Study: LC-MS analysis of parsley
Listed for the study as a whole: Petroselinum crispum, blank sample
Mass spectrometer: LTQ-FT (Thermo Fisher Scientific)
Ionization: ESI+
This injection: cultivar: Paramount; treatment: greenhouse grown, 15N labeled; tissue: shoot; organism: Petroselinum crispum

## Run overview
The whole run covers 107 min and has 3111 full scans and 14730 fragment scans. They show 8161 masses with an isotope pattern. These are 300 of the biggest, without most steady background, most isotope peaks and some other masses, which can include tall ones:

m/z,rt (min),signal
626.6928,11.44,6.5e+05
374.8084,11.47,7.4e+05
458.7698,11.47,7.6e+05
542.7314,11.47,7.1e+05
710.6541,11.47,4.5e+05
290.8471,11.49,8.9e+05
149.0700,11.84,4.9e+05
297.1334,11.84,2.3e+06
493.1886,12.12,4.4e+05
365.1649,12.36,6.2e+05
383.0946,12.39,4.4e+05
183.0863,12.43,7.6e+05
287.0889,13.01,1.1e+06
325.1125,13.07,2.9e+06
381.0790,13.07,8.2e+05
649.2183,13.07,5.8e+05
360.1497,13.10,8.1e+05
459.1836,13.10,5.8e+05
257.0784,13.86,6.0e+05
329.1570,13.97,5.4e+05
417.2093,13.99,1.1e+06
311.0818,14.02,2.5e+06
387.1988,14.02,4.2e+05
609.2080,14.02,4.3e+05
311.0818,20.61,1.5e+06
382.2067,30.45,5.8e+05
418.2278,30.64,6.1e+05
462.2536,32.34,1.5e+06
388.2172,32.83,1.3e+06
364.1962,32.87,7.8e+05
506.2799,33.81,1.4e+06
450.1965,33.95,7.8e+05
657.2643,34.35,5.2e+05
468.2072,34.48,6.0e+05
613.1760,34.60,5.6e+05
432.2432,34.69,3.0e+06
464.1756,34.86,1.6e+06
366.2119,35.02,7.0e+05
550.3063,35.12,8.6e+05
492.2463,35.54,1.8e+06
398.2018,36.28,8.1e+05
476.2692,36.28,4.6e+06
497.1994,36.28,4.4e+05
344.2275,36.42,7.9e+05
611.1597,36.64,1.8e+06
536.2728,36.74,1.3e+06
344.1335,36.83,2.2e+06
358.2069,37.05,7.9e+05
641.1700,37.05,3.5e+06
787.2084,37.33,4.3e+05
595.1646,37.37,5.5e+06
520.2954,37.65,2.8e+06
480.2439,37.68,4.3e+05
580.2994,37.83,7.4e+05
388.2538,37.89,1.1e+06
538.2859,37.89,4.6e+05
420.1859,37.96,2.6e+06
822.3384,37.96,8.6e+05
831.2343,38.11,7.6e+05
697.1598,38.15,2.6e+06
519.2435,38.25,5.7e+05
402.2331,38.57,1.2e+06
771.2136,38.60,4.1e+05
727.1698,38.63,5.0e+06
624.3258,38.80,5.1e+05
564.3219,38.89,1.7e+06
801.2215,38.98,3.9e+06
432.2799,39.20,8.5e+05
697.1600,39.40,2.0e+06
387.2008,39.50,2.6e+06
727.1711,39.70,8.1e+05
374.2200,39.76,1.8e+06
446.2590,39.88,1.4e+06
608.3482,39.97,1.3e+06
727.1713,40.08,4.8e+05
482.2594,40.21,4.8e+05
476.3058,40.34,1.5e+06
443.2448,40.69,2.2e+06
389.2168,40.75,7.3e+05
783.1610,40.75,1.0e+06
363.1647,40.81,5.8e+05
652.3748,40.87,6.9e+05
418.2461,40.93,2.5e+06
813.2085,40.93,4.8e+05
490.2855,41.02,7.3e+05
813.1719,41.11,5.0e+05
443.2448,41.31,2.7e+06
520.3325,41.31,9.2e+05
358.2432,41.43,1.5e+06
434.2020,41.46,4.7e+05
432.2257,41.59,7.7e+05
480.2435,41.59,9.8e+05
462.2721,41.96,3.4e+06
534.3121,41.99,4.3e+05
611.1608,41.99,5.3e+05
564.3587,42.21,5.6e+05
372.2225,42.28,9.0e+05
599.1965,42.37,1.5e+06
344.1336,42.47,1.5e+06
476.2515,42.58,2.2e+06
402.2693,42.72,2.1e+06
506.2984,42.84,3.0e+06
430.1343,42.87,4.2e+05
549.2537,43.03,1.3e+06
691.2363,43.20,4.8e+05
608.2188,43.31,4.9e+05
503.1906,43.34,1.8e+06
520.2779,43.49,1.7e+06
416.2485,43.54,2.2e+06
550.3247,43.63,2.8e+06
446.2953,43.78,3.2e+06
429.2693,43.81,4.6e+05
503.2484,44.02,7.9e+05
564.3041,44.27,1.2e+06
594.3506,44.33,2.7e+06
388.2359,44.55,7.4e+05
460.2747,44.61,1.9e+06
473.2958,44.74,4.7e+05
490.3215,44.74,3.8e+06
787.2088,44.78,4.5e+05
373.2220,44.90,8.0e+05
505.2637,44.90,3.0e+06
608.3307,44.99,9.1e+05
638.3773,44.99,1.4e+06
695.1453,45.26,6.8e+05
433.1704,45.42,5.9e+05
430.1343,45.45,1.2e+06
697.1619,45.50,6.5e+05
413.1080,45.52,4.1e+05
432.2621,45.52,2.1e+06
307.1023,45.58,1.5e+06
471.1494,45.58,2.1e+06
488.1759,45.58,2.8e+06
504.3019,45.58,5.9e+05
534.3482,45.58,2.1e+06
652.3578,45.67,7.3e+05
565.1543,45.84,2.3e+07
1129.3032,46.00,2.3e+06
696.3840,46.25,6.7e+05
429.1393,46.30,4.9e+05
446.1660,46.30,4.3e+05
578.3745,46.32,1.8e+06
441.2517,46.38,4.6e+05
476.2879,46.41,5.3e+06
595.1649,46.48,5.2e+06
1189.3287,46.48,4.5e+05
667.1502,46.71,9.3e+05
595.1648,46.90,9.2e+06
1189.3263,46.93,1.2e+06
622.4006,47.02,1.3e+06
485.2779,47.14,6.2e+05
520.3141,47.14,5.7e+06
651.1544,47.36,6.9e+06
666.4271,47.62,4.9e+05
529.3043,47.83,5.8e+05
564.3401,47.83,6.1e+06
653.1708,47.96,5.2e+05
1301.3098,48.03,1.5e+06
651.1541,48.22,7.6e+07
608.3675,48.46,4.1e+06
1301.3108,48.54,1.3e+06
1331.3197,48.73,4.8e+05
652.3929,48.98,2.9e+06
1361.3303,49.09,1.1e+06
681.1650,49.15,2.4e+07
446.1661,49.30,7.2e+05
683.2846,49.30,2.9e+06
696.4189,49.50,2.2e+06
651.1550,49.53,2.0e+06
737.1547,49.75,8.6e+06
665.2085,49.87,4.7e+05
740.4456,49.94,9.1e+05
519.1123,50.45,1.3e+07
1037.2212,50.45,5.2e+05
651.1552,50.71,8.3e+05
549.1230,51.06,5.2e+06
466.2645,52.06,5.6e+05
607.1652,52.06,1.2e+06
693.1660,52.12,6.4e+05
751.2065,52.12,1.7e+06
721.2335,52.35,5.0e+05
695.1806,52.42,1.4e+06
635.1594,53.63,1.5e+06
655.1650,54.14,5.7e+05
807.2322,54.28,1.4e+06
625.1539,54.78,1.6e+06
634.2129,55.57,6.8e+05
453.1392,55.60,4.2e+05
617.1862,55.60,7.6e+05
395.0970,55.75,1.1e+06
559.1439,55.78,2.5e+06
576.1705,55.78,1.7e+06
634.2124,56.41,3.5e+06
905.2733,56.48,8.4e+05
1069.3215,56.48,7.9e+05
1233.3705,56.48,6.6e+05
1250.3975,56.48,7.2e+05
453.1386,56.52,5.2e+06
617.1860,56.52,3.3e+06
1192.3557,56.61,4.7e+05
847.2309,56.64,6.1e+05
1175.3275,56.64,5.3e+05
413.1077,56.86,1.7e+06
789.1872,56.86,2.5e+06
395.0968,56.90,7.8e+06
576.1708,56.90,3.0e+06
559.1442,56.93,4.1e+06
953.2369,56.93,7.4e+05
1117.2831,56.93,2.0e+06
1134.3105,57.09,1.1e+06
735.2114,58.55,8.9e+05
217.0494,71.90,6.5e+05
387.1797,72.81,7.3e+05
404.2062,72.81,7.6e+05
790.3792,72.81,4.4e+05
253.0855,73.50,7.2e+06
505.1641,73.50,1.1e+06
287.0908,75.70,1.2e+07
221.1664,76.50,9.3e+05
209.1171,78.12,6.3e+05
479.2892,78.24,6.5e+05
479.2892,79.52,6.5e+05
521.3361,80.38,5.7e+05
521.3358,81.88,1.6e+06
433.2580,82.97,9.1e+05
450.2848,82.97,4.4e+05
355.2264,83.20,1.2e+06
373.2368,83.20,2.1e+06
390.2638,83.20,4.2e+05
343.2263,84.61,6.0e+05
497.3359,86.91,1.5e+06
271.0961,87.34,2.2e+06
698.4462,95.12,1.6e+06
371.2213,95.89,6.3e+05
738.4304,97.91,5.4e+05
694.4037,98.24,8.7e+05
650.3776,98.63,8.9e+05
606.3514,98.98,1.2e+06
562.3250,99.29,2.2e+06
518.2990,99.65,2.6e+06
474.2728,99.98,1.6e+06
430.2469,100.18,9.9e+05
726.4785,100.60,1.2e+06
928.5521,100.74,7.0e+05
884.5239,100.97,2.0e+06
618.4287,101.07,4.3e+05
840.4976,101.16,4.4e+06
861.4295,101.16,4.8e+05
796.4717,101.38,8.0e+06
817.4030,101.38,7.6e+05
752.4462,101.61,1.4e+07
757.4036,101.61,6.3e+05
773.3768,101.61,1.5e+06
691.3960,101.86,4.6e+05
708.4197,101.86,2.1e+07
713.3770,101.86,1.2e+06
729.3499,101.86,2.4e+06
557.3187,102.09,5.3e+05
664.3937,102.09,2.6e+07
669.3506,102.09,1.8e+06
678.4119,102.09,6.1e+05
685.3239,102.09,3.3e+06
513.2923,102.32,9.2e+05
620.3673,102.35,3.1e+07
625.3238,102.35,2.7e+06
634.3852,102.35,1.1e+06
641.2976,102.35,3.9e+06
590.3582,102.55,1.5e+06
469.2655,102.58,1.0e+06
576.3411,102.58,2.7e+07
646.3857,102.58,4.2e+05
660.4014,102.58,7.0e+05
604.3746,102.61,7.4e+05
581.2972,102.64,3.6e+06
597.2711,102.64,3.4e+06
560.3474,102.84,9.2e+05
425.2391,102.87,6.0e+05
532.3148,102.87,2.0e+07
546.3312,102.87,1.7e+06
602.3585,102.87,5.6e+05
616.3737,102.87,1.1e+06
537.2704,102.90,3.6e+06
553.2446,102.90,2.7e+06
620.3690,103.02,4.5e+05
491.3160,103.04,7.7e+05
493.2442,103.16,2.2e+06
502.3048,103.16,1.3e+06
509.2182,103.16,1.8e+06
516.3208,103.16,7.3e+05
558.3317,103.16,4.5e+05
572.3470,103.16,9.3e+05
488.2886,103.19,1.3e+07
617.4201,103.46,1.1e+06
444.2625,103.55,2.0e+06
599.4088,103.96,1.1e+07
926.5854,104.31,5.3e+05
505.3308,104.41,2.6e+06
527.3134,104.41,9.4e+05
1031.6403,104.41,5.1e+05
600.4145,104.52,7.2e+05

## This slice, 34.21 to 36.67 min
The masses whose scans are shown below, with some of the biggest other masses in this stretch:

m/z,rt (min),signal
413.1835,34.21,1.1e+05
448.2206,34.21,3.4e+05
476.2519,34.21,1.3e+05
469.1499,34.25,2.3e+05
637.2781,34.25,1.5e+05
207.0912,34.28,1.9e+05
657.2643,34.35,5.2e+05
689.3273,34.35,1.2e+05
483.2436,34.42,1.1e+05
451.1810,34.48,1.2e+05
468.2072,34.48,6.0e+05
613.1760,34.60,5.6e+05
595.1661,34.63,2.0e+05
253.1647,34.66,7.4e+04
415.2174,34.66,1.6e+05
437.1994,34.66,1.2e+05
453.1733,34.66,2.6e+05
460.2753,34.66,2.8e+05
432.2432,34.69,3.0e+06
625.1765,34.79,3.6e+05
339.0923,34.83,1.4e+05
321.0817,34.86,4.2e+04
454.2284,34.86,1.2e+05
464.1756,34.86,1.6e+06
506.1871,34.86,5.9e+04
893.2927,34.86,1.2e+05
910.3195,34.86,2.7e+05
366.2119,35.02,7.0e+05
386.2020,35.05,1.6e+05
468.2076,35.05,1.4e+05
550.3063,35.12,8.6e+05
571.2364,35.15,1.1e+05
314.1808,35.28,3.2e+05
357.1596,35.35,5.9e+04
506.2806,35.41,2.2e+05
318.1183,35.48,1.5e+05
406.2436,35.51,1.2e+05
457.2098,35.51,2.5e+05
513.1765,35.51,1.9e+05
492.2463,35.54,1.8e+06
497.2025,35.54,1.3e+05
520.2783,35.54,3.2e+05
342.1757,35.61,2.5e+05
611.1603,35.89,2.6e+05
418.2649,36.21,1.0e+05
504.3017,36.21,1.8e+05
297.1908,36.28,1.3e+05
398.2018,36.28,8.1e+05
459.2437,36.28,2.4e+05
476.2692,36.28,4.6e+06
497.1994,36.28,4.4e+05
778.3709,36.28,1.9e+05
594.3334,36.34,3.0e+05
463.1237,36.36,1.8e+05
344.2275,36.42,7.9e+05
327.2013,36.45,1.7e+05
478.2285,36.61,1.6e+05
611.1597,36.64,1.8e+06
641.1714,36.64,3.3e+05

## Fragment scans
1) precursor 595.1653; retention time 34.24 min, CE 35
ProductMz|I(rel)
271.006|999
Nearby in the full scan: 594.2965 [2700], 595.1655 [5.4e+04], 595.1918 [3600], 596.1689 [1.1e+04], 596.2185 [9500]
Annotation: Best ion formula, uncertain: C27H31O15+. This scan alone may not settle the call.

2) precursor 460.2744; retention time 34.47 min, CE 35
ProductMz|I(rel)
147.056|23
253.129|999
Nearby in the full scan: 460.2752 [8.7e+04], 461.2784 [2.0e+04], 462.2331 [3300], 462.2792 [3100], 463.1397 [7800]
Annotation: Tentative formulas, best first: C19H42NO11+, score 0.61. If right, neutral C19H38O11, [M+NH4]+.

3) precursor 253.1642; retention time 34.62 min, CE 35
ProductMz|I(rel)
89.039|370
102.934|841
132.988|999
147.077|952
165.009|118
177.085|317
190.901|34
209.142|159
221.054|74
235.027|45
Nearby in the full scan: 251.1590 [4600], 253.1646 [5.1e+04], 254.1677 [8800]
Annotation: Unknown.

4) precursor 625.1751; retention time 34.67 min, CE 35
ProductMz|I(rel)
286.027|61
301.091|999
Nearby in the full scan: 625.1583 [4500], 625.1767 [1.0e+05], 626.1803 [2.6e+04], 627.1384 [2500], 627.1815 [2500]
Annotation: Best ion formula, uncertain: C28H33O16+. This scan alone may not settle the call.
Fragment ions:
- 301.091 C13H17O8+

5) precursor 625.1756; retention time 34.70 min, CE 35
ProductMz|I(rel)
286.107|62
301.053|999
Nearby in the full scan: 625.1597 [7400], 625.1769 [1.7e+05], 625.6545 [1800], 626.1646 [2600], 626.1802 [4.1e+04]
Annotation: Best ion formula, uncertain: C28H33O16+. This scan alone may not settle the call.

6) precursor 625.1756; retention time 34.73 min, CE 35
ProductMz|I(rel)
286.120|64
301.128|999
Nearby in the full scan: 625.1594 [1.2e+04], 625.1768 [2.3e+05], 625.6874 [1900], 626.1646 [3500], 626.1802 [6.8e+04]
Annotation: Best ion formula, uncertain: C28H33O16+.
Fragment ions:
- 301.128 C14H21O7+

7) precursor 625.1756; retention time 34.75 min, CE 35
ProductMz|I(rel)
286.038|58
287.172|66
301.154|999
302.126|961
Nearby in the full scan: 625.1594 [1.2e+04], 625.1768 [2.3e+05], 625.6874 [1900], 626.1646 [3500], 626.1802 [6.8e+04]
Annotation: Best ion formula, uncertain: C28H33O16+. This scan alone may not settle the call. Much of the strong signal is not assigned to this ion.

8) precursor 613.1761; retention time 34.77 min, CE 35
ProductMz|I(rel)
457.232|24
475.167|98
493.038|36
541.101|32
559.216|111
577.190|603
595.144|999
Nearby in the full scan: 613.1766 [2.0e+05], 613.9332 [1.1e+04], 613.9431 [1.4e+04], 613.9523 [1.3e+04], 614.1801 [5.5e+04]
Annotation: Best ion formula, uncertain: C27H33O16+. This ion alone may not settle the call. Much of the strong signal is not assigned to this ion.

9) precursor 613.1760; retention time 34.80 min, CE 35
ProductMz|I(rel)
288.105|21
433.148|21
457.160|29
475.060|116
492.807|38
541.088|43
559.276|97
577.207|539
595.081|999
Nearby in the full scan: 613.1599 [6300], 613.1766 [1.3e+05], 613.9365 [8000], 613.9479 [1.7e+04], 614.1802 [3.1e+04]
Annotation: Best ion formula, uncertain: C27H33O16+. This ion alone may not settle the call. Much of the strong signal is not assigned to this ion.

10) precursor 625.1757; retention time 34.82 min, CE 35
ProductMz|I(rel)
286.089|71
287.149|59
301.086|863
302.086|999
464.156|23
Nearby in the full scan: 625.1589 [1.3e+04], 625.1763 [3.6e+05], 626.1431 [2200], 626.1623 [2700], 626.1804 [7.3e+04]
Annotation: Best ion formula, uncertain: C28H33O16+. This scan alone may not settle the call.

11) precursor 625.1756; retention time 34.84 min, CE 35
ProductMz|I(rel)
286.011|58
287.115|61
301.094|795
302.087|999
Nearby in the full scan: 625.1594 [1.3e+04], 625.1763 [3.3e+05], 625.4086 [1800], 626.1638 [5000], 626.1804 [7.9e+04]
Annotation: Best ion formula, uncertain: C28H33O16+. This scan alone may not settle the call.

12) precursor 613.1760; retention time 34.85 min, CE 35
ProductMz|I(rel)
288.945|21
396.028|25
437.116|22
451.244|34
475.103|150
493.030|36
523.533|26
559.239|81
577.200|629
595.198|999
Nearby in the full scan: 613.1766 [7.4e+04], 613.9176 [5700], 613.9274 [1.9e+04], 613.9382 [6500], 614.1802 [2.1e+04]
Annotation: Best ion formula, uncertain: C27H33O16+. This ion alone may not settle the call. Much of the strong signal is not assigned to this ion.

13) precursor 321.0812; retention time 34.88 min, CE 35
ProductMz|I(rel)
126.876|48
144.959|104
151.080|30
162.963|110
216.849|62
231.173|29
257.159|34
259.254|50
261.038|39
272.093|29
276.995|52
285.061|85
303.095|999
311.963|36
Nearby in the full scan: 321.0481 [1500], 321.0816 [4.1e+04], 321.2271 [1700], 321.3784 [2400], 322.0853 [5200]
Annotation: Best ion formula, uncertain: C12H17O10+. This ion alone may not settle the call. Much of the strong signal is not assigned to this ion.

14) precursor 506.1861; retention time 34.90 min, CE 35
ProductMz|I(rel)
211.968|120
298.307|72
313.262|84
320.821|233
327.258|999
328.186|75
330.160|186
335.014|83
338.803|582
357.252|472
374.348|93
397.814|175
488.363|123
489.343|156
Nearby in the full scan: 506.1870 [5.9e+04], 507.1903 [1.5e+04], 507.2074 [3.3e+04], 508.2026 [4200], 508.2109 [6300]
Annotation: Best ion formula, uncertain: C21H32NO13+. Much of the strong signal is not assigned to this ion.

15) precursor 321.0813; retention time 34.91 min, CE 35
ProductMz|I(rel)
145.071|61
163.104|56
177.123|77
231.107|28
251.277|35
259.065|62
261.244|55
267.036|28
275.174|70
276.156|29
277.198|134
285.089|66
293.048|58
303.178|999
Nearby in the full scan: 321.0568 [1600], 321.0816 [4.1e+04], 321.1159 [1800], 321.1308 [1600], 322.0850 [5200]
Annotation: Best ion formula, uncertain: C12H17O10+. This ion alone may not settle the call. Much of the strong signal is not assigned to this ion.

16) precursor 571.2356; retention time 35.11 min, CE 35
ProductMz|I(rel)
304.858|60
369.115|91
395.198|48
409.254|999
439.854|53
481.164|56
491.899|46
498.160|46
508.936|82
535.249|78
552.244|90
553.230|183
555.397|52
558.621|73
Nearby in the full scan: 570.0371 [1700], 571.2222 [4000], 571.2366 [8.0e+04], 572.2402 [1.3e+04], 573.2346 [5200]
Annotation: Tentative formulas, best first: C22H44N4O7PS2+, score 0.18.

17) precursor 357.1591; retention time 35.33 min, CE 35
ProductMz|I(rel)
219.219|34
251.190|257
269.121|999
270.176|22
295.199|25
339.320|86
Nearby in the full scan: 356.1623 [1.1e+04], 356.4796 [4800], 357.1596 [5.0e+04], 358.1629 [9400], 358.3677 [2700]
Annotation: Tentative formulas, best first: C23H21N2O2+, score 0.22.

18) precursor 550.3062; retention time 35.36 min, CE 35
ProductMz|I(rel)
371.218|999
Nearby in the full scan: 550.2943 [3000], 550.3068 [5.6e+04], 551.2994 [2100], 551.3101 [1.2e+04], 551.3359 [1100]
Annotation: Tentative formulas, best first: C26H50NO7P2+, score 0.37.

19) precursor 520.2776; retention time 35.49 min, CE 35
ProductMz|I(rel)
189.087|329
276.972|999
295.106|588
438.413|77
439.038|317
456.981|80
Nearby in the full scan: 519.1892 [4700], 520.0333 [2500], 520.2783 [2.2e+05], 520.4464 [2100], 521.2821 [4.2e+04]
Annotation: Tentative formulas, best first: C23H43N3O8P+, score 0.33.

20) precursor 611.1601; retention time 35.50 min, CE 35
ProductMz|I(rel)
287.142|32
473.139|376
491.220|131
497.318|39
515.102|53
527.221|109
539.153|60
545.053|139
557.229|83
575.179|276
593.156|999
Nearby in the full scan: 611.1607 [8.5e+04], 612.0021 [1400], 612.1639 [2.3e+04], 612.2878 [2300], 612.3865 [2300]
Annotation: Best ion formula, uncertain: C27H31O16+. This scan alone may not settle the call. Much of the strong signal is not assigned to this ion.

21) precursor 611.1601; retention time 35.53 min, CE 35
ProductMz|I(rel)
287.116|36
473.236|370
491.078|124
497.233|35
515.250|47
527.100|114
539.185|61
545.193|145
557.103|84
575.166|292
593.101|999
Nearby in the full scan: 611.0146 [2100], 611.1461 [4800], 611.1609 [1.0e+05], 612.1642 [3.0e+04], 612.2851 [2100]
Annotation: Best ion formula, uncertain: C27H31O16+. This scan alone may not settle the call. Much of the strong signal is not assigned to this ion.

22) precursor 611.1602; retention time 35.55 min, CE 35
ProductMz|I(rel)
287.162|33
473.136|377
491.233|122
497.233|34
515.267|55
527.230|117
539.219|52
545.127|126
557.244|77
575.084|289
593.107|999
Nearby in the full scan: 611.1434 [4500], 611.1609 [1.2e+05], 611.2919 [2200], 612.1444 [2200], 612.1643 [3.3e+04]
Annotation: Composition C27H31O16+; not identified further. Much of the strong signal is not assigned to this ion.

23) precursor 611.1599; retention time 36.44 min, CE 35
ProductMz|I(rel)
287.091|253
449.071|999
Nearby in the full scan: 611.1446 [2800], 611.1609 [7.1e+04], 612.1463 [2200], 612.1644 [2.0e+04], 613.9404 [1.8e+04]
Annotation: Composition C27H31O16+; not identified further.
Fragment ions:
- 449.071 C20H17O12+ (C7H14O4 lost)
- 287.091 C16H15O5+

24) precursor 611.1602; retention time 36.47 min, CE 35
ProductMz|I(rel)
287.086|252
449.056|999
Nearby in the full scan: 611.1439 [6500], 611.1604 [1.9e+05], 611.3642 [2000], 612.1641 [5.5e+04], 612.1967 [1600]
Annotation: Composition C27H31O16+; not identified further.
Fragment ions:
- 449.056 C16H17O15+ (C11H14O lost)

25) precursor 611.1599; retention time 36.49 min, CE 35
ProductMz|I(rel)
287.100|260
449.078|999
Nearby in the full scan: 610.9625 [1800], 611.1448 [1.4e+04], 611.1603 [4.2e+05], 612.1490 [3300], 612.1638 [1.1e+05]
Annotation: Composition C27H31O16+; not identified further. This scan alone may not settle the call. Much of the strong signal is not assigned to this ion.

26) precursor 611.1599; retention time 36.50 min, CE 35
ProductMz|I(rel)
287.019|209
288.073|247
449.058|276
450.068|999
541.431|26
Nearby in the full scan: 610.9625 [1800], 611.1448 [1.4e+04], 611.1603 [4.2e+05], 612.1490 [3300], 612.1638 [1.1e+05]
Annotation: Composition C27H31O16+; not identified further. This scan alone may not settle the call.

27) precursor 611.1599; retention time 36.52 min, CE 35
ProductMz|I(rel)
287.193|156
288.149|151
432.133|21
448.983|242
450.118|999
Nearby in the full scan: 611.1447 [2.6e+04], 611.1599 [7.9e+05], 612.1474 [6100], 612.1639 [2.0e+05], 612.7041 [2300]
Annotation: Composition C27H31O16+; not identified further. This scan alone may not settle the call.
Fragment ions:
- 450.118 C21H22O11+•

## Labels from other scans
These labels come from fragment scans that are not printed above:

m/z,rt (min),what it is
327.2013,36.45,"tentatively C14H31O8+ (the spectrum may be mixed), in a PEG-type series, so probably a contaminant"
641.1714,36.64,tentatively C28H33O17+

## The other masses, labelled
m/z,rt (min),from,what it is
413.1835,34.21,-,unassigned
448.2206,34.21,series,"likely an ethoxylated polymer, in a series with steps of C2H4O"
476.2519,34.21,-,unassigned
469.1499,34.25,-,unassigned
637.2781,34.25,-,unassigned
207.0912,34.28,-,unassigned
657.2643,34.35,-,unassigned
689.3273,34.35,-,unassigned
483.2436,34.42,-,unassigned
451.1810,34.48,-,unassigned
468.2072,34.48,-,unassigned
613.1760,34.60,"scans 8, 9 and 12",tentatively C27H33O16+ (the spectrum may be mixed)
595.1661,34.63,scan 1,tentatively C27H31O15+
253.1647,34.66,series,"likely an ethoxylated polymer, in a series with steps of C2H4O"
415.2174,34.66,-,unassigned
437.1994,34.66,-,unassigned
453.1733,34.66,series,"likely an ethoxylated polymer, in a series with steps of C2H4O"
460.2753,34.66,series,"likely an ethoxylated polymer, in a series with steps of C2H4O"
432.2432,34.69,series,"likely an ethoxylated polymer, in a series with steps of C2H4O"
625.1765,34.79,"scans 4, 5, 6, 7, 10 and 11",tentatively C28H33O16+
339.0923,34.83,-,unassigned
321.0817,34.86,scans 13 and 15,tentatively C12H17O10+ (the spectrum may be mixed)
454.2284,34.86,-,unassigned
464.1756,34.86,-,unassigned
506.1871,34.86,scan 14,tentatively C21H32NO13+ (the spectrum may be mixed)
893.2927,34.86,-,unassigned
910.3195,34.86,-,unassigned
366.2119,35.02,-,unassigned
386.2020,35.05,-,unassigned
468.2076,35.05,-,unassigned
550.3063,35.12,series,"likely an ethoxylated polymer, in a series with steps of C2H4O"
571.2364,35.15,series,"likely an ethoxylated polymer, in a series with steps of C2H4O"
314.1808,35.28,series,"likely an ethoxylated polymer, in a series with steps of C2H4O"
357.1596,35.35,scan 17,unassigned
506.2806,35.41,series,"likely an ethoxylated polymer, in a series with steps of C2H4O"
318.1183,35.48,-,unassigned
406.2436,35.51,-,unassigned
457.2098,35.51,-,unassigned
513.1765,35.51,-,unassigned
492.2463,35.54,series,"likely an ethoxylated polymer, in a series with steps of C2H4O"
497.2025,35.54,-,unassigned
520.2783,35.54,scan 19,unassigned
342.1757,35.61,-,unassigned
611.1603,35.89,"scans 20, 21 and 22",tentatively C27H31O16+ (the spectrum may be mixed)
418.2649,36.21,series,"likely an ethoxylated polymer, in a series with steps of C2H4O"
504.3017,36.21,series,"likely an ethoxylated polymer, in a series with steps of C2H4O"
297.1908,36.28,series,"likely an ethoxylated polymer, in a series with steps of C2H4O"
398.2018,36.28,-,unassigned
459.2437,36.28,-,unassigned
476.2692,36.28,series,"likely an ethoxylated polymer, in a series with steps of C2H4O"
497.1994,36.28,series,"likely an ethoxylated polymer, in a series with steps of C2H4O"
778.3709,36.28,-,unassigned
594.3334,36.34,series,"likely an ethoxylated polymer, in a series with steps of C2H4O"
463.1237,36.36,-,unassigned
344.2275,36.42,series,"likely an ethoxylated polymer, in a series with steps of C2H4O"
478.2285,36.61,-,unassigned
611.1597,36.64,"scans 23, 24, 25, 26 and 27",C27H31O16+